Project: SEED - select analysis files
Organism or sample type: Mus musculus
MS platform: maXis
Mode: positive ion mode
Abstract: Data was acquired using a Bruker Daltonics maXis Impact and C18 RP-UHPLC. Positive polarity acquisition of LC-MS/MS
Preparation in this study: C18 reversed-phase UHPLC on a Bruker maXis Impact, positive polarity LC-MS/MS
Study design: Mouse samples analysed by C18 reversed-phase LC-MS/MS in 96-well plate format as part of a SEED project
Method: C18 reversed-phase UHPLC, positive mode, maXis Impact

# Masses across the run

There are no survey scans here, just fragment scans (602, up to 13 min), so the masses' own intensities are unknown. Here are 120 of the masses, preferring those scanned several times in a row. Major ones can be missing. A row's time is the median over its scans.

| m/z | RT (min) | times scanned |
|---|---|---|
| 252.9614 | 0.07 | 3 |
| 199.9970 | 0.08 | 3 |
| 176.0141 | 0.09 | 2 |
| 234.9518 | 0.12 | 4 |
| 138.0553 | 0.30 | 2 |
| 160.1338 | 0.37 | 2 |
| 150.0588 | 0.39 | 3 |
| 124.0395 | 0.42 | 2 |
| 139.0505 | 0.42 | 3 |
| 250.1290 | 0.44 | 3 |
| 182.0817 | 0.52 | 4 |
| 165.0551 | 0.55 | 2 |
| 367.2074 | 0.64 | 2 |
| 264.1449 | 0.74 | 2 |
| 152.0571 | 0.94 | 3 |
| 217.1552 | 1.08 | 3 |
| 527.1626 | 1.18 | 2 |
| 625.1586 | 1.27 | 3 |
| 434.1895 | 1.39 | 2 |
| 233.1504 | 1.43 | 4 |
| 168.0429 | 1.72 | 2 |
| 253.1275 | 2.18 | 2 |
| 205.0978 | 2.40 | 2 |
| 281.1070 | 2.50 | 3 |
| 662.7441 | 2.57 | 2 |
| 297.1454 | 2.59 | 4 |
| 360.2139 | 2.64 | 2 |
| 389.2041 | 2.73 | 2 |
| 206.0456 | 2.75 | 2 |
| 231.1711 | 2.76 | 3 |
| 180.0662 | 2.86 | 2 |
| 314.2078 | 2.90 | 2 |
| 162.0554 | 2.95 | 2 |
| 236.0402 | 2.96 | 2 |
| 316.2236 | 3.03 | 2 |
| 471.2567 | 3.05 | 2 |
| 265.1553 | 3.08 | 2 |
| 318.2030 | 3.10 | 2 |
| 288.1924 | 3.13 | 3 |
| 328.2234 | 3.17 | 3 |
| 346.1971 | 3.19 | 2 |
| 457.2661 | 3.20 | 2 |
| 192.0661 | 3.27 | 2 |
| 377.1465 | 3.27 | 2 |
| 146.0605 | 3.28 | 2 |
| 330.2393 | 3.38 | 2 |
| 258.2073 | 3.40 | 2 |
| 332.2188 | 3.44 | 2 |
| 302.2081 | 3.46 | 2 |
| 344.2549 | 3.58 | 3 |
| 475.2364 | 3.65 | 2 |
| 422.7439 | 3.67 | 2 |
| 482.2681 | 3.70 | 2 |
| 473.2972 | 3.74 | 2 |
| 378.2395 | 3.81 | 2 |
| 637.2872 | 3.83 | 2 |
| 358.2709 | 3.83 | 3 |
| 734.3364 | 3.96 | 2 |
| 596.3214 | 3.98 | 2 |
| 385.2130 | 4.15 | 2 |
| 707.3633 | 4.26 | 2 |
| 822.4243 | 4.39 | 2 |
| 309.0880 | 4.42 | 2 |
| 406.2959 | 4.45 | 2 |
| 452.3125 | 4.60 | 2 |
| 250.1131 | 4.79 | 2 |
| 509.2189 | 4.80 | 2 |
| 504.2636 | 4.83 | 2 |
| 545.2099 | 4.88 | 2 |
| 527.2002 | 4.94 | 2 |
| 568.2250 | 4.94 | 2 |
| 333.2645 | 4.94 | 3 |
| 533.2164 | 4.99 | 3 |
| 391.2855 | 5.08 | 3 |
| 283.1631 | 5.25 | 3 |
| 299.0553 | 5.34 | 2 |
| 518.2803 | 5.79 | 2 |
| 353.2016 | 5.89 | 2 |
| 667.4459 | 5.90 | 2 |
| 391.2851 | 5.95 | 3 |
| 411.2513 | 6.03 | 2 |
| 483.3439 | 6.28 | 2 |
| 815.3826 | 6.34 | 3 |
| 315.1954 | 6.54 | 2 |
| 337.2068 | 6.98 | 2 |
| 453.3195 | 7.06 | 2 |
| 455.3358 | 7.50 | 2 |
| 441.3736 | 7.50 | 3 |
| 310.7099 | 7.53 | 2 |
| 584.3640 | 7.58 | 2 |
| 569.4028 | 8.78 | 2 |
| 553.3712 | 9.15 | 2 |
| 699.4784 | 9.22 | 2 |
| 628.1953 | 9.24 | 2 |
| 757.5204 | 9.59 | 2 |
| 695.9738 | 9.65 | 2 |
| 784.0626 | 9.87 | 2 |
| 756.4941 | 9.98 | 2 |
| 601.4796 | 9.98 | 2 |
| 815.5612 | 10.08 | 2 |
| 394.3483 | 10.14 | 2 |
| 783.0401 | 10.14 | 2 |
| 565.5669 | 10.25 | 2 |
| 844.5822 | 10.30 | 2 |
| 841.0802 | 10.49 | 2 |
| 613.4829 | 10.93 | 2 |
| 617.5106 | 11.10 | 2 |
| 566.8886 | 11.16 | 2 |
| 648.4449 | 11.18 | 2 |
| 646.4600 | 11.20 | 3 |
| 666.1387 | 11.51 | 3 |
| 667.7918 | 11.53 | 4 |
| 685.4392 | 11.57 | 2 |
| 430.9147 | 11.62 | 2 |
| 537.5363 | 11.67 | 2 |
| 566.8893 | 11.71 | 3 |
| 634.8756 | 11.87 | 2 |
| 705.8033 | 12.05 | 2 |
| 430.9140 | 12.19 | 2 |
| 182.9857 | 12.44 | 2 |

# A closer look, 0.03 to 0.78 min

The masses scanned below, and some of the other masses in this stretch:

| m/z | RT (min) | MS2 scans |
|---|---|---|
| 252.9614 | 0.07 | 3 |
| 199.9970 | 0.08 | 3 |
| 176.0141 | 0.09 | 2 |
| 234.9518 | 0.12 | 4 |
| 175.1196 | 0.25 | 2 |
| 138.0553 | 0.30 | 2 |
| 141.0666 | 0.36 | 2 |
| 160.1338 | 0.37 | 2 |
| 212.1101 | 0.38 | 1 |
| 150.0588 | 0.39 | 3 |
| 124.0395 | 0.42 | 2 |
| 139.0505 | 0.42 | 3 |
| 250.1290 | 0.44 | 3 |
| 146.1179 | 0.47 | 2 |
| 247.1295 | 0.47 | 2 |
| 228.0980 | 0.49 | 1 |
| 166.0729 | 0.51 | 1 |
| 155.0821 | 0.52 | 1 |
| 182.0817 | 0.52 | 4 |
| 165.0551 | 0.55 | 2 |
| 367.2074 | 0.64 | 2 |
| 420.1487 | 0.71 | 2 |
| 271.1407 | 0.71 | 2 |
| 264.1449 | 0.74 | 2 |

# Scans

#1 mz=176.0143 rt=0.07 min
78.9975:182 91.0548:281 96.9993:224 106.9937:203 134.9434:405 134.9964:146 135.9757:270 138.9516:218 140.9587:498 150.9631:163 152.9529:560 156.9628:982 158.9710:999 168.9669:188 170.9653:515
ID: Likely inorganic or metal-containing ion.

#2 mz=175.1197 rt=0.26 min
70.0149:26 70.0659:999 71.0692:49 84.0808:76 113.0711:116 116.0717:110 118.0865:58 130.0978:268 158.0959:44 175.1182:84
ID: [M+H]+ of C6H14N4O2, probably Arginine, NC(N)=NCCCC(N)C(=O)O. Likely class: Carboxylic acids and derivatives.
Fragment ions:
  70.0659 C4H8N+ (C2H7N3O2 lost)
  84.0808 C5H10N+ (CH5N3O2 lost)
  113.0711 C5H9N2O+ (CH6N2O lost)
  116.0717 C5H10NO2+ (*CCCC(N)C(=O)O)
  118.0865 C5H12NO2+ (*CCCC(N)C(=O)O)
  130.0978 C5H12N3O+ (CH3NO lost)
  175.1182 C6H15N4O2+ (precursor)
Structure candidates for C6H14N4O2 [M+H]+, most likely first:
  Arginine, NC(N)=NCCCC(N)C(=O)O 0.84
  other 0.16

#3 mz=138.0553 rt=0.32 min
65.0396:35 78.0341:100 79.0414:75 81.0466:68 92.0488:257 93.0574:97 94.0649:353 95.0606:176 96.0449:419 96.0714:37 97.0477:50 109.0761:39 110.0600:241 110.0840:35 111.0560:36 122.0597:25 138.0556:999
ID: Ion formula C7H8NO2+; adduct and structure open. Likely class: Pyridines and derivatives.
Fragment ions:
  65.0396 C5H5+ (C2H3NO2 lost)
  78.0341 C5H4N+ (C2H4O2 lost)
  79.0414 C5H5N+•
  92.0488 C6H6N+ (CH2O2 lost)
  93.0574 C6H7N+•
  94.0649 C6H8N+ (CO2 lost)
  96.0449 C5H6NO+ (C2H2O lost)
  110.0600 C6H8NO+ (CO lost)
  138.0556 C7H8NO2+ (precursor)

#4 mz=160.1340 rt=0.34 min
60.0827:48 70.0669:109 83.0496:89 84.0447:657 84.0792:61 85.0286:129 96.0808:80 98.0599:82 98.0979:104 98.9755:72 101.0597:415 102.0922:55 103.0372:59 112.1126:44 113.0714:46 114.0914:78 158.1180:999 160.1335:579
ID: Ion formula C8H18NO2+; adduct and structure open.

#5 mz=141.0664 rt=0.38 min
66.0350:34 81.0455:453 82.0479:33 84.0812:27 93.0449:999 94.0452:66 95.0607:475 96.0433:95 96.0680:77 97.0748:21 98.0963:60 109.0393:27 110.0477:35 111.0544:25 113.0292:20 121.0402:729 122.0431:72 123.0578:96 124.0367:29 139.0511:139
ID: Ion C6H9N2O2+, likely [M+H]+ of C6H8N2O2; structure open.
Fragment ions:
  81.0455 C4H5N2+ (C2H4O2 lost)
  93.0449 C5H5N2+ (CH4O2 lost)
  95.0607 C5H7N2+ (CH2O2 lost)
Structure candidates for C6H8N2O2 [M+H]+, most likely first:
  imidazole propionate, O=C(O)CCc1c[nH]cn1 0.36
  1-hydroxy-3-(1H-imidazol-4-yl)propan-2-one, O=C(CO)Cc1c[nH]cn1 0.04
  other 0.60

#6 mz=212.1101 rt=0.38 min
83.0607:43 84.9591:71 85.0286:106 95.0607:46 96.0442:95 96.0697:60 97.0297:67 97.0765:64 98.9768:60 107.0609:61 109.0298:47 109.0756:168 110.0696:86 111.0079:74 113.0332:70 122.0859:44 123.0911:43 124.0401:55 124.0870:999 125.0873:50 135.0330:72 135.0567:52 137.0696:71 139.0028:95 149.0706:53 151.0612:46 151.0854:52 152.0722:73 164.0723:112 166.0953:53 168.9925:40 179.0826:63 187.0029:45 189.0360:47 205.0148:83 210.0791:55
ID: No annotation.

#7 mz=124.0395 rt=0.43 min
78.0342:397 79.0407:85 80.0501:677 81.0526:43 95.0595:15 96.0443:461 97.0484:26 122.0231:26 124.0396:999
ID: Elutes with scan 5, and together they fit one molecule, C6H8N2O2, as [M+H]+ there and [M+H-NH3]+ here. From this scan alone: [M+H]+ of C6H5NO2, probably nicotinic acid, O=C(O)c1cccnc1. Likely class: Pyridines and derivatives.
Fragment ions:
  78.0342 C5H4N+ (CH2O2 lost)
  80.0501 C5H6N+ (CO2 lost)
  96.0443 C5H6NO+ (CO lost)
  124.0396 C6H6NO2+ (precursor)
Structure candidates for C6H5NO2 [M+H]+, most likely first:
  nicotinic acid, O=C(O)c1cccnc1 0.89
  other 0.11

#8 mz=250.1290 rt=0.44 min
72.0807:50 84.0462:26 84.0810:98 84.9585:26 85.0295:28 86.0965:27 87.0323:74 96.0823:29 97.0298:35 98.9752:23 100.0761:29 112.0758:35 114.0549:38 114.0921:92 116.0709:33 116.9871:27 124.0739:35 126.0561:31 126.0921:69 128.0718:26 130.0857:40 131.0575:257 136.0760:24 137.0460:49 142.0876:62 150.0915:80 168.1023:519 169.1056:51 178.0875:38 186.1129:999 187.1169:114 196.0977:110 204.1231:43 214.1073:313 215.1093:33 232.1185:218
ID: Ion C10H20NO6+, likely [M+H]+ of C10H19NO6; structure open. Likely class: Carboxylic acids and derivatives.
Fragment ions:
  72.0807 C4H10N+ (C6H10O6 lost)
  84.0810 C5H10N+ (C5H10O6 lost)
  114.0921 C6H12NO+ (C4H8O5 lost)
  126.0921 C7H12NO+ (C3H8O5 lost)
  142.0876 C7H12NO2+ (C3H8O4 lost)
  150.0915 C9H12NO+
  168.1023 C9H14NO2+
  186.1129 C9H16NO3+ (CH2O2 + H2O lost)
  196.0977 C10H14NO3+ (3 H2O lost)
  204.1231 C9H18NO4+ (CH2O2 lost)
  214.1073 C10H16NO4+ (2 H2O lost)
  232.1185 C10H18NO5+ (H2O lost)
Structure candidates for C10H19NO6 [M+H]+, most likely first:
  CC(C)C(NCC(=O)C(O)C(O)CO)C(=O)O 0.10
  CC(C)C(NCC1(O)OCC(O)C1O)C(=O)O (in silico) 0.06
  CC(C)C(NC(C=O)C(O)C(O)CO)C(=O)O (in silico) 0.03
  other 0.81

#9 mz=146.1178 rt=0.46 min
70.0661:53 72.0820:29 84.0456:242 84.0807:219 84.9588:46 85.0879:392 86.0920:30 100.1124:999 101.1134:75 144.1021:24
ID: Ion formula C7H16NO2+; adduct and structure open. A better scan would help confirm this.
Fragment ions:
  70.0661 C4H8N+ (C3H8O2 lost)
  84.0456 C4H6NO+
  84.0807 C5H10N+ (C2H6O2 lost)
  100.1124 C6H14N+ (CH2O2 lost)

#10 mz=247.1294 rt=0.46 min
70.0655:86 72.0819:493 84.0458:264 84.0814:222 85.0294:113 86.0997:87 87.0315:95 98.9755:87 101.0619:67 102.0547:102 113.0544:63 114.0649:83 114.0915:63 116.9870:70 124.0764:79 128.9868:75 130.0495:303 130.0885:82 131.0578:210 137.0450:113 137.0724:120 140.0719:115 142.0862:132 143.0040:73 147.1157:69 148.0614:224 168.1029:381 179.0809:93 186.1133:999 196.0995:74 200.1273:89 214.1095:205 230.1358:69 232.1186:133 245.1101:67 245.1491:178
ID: Ion C10H19N2O5+, likely [M+H]+ of C10H18N2O5; structure open.
Fragment ions:
  70.0655 C4H8N+ (C6H11NO5 lost)
  72.0819 C4H10N+ (C6H9NO5 lost)
  84.0814 C5H10N+ (C5H9NO5 lost)
  85.0294 C4H5O2+ (C6H14N2O3 lost)
  102.0547 C4H8NO2+ (C6H11NO3 lost)
  114.0915 C6H12NO+ (C4H7NO4 lost)
  124.0764 C7H10NO+ (C3H9NO4 lost)
  130.0495 C5H8NO3+ (C5H11NO2 lost)
  137.0450 C4H9O5+ (C6H10N2 lost)
  140.0719 C7H10NO2+ (C3H9NO3 lost)
  142.0862 C7H12NO2+ (C3H7NO3 lost)
  148.0614 C5H10NO4+ (C5H9NO lost)
  168.1029 C9H14NO2+ (CH5NO3 lost)
  186.1133 C9H16NO3+ (CH3NO2 lost)

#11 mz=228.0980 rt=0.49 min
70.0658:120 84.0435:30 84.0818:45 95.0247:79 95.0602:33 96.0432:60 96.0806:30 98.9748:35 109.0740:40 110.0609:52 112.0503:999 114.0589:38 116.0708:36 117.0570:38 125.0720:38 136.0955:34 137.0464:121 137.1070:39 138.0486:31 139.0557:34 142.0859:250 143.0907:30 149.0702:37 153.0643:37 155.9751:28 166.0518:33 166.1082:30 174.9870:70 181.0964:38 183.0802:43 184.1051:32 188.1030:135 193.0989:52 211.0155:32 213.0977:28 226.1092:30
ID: Ion C9H14N3O4+, likely [M+H]+ of C9H13N3O4; structure open.
Fragment ions:
  70.0658 C4H8N+ (C5H6N2O4 lost)
  84.0818 C5H10N+ (C4H4N2O4 lost)
  95.0247 C4H3N2O+ (C5H11NO3 lost)
  110.0609 C6H8NO+ (C3H6N2O3 lost)
  112.0503 C4H6N3O+ (C5H8O3 lost)
  142.0859 C7H12NO2+ (C2H2N2O2 lost)
Structure candidates for C9H13N3O4 [M+H]+, most likely first:
  Deoxycytidine, N=c1ccn(C2CC(O)C(CO)O2)c(O)n1 0.19
  other 0.81

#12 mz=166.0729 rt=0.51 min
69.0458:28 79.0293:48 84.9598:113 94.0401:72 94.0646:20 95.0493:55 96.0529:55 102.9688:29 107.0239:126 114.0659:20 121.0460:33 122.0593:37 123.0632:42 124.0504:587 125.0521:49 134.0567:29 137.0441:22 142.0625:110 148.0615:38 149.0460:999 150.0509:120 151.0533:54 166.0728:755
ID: Tentatively 7-MeG, Cn1cnc2nc(N)nc(O)c21 (C6H7N5O, [M+H]+).
Fragment ions:
  79.0293 C4H3N2+ (C2H5N3O lost)
  94.0401 C4H4N3+ (C2H4N2O lost)
  107.0239 C5H3N2O+ (CH5N3 lost)
  124.0504 C5H6N3O+ (CH2N2 lost)
  149.0460 C6H5N4O+ (NH3 lost)
  166.0728 C6H8N5O+ (precursor)
Structure candidates for C6H7N5O [M+H]+, most likely first:
  7-MeG, Cn1cnc2nc(N)nc(O)c21 0.65
  9-Methylguanine, Cn1cnc2c(O)nc(N)nc21 0.06
  other 0.29

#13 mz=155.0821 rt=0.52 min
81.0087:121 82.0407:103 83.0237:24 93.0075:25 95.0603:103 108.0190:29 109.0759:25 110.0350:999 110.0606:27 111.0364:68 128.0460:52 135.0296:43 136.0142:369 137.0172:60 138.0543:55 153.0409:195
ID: Ion formula probably C7H11N2O2+. Another ion of the same compound would help confirm this.

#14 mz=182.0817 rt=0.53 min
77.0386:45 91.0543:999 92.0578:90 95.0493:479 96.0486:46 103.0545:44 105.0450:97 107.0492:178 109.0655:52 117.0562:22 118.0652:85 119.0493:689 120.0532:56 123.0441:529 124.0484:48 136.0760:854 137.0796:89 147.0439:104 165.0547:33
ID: Putatively Tyrosine (C9H11NO3, [M+H]+): NC(Cc1ccc(O)cc1)C(=O)O.
Fragment ions:
  77.0386 C6H5+ phenyl
  91.0543 C7H7+ benzyl/tropylium
  95.0493 C6H7O+ (*c1ccc(O)cc1)
  103.0545 C8H7+ (CH5NO3 lost)
  107.0492 C7H7O+ hydroxybenzyl
  109.0655 C7H9O+ (*Cc1ccc(O)cc1)
  118.0652 C8H8N+ (CH2O2 + H2O lost)
  119.0493 C8H7O+ (CH5NO2 lost)
  123.0441 C7H7O2+ (C2H5NO lost)
  136.0760 C8H10NO+ tyrosine immonium
  147.0439 C9H7O2+ (H2O + NH3 lost)
  165.0547 C9H9O3+ (NH3 lost)

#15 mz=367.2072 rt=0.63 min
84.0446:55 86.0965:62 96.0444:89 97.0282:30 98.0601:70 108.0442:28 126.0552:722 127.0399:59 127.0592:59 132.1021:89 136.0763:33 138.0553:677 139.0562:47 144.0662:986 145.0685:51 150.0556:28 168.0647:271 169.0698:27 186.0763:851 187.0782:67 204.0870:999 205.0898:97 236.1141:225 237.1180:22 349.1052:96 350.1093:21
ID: Fragments with one fitting formula: 144.0662 C6H10NO3+, 138.0553 C7H8NO2+, 132.1021 C6H14NO2+, 127.0399 C6H7O3+, 126.0552 C6H8NO2+, 98.0601 C5H8NO+, 96.0444 C5H6NO+, 86.0965 C5H12N+, 84.0446 C4H6NO+.

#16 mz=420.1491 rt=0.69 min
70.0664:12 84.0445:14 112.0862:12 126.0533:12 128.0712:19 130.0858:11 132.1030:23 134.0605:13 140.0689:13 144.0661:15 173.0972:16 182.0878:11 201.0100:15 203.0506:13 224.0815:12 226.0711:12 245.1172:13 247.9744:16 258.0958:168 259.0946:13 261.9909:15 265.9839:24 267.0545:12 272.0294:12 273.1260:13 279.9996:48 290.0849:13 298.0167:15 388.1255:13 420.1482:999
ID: Ion formula probably C15H27NNaO11+.
Fragment ions:
  84.0445 C4H6NO+
  126.0533 C4H9NNaO2+
  128.0712 C6H10NO2+
  130.0858 C6H12NO2+
  132.1030 C6H14NO2+
  134.0605 C8H8NO+
  140.0689 C5H11NNaO2+
  144.0661 C6H10NO3+
  173.0972 C12H13O+
  226.0711 C10H12NO5+
  258.0958 C9H17NNaO6+ (C6H10O5 lost)
  290.0849 C9H17NNaO8+ (C6H10O3 lost)
  420.1482 C15H27NNaO11+ (precursor)
Structure candidates for C15H27NO11 [M+Na]+, most likely first:
  beta-Galp-(1->4)-GlcpNAc-OMe, COC1OC(CO)C(OC2OC(CO)C(O)C(O)C2O)C(O)C1NC(C)=O 0.16
  COC1OC(CO)C(O)C(OC2OC(CO)C(O)C(O)C2O)C1NC(C)=O 0.05
  COC1OC(COC2OC(CO)C(O)C(O)C2O)C(O)C(O)C1NC(C)=O 0.04
  COCC1OC(O)C(NC(C)=O)C(O)C1OC1OC(CO)C(O)C(O)C1O 0.04
  other 0.71

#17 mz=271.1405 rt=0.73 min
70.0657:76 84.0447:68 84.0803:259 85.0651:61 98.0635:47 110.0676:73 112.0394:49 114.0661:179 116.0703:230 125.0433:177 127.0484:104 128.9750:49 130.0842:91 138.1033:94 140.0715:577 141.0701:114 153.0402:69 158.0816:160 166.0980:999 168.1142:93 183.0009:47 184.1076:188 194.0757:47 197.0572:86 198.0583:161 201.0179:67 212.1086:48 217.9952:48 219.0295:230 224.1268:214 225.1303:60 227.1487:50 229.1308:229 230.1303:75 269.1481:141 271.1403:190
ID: Ion C11H19N4O4+, likely [M+H]+ of C11H18N4O4; structure open. Likely class: Carboxylic acids and derivatives.
Fragment ions:
  70.0657 C4H8N+
  84.0447 C4H6NO+ (C7H13N3O3 lost)
  84.0803 C5H10N+ (C6H9N3O4 lost)
  85.0651 C5H9O+ (C6H10N4O3 lost)
  112.0394 C5H6NO2+ (C6H13N3O2 lost)
  114.0661 C4H8N3O+ (C7H11NO3 lost)
  116.0703 C5H10NO2+ (C6H9N3O2 lost)
  138.1033 C7H12N3+ (C4H7NO4 lost)
  140.0715 C7H10NO2+ (C4H9N3O2 lost)
  153.0402 C5H5N4O2+ (C6H14O2 lost)
  158.0816 C7H12NO3+ (C4H7N3O lost)
  166.0980 C8H12N3O+ (C3H7NO3 lost)
  168.1142 C8H14N3O+ (C3H5NO3 lost)
  197.0572 C8H9N2O4+ (C3H10N2 lost)
  224.1268 C10H16N4O2+•
  229.1308 C9H17N4O3+ (C2H2O lost)
  271.1403 C11H19N4O4+ (precursor)

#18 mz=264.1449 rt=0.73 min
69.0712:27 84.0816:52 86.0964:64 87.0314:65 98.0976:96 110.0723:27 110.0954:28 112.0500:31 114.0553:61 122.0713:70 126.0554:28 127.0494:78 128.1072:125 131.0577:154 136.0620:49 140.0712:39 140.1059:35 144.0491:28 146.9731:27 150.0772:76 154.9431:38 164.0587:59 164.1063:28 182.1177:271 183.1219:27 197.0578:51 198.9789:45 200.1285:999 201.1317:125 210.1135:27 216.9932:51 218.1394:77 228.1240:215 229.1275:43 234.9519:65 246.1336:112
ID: Ion C11H22NO6+, likely [M+H]+ of C11H21NO6; structure open.
Fragment ions:
  84.0816 C5H10N+ (C6H12O6 lost)
  86.0964 C5H12N+ (C6H10O6 lost)
  98.0976 C6H12N+ (C5H10O6 lost)
  114.0553 C5H8NO2+ (C6H14O4 lost)
  128.1072 C7H14NO+ (C4H8O5 lost)
  150.0772 C5H12NO4+ (C6H10O2 lost)
  182.1177 C10H16NO2+
  200.1285 C10H18NO3+ (CH2O2 + H2O lost)
  218.1394 C10H20NO4+ (CH2O2 lost)
  228.1240 C11H18NO4+ (2 H2O lost)
  246.1336 C11H20NO5+ (H2O lost)
Structure candidates for C11H21NO6 [M+H]+, most likely first:
  CC(C)CC(NCC(=O)C(O)C(O)CO)C(=O)O 0.19
  CC(C)CC(NCC1(O)OCC(O)C1O)C(=O)O (in silico) 0.16
  other 0.65

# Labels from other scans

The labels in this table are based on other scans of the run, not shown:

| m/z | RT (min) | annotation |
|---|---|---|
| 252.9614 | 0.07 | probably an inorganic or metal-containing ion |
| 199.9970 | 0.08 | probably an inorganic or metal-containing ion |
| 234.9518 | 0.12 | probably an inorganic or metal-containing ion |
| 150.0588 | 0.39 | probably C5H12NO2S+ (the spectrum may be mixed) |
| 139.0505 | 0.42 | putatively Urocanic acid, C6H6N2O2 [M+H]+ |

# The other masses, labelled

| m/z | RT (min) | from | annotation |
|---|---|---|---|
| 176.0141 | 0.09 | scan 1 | probably an inorganic or metal-containing ion |
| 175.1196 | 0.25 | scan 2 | likely Arginine, C6H14N4O2 [M+H]+ |
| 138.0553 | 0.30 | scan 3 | C7H8NO2+ |
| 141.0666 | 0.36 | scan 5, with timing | probably [M+NH4]+ of the molecule that gives 124.0395 (likely nicotinic acid) |
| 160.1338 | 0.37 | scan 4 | probably C8H18NO2+ |
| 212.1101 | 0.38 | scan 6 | unassigned |
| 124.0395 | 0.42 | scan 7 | likely nicotinic acid, C6H5NO2 [M+H]+ |
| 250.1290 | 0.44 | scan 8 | probably C10H19NO6 [M+H]+ |
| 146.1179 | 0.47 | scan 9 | probably C7H16NO2+ |
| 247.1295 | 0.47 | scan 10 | probably C10H18N2O5 [M+H]+ |
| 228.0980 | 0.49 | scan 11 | probably C9H13N3O4 [M+H]+ |
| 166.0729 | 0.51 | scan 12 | tentatively 7-MeG, C6H7N5O [M+H]+ |
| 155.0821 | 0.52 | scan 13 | tentatively C7H11N2O2+ |
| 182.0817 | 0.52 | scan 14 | putatively Tyrosine, C9H11NO3 [M+H]+ |
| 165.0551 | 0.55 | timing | probably [M+H-NH3]+ of the molecule that gives 182.0817 (putatively Tyrosine) |
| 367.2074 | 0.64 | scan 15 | unassigned |
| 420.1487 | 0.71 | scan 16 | tentatively C15H27NNaO11+ |
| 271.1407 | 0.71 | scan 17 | probably C11H18N4O4 [M+H]+ |
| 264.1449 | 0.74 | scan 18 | probably C11H21NO6 [M+H]+ |

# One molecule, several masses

- At 0.42 min, 2 masses probably come from one molecule, likely nicotinic acid (C6H5NO2): 124.0395 [M+H]+ and 141.0666 [M+NH4]+.
- At 0.52 min, 2 masses probably come from one molecule, putatively Tyrosine (C9H11NO3): 182.0817 [M+H]+ and 165.0551 [M+H-NH3]+.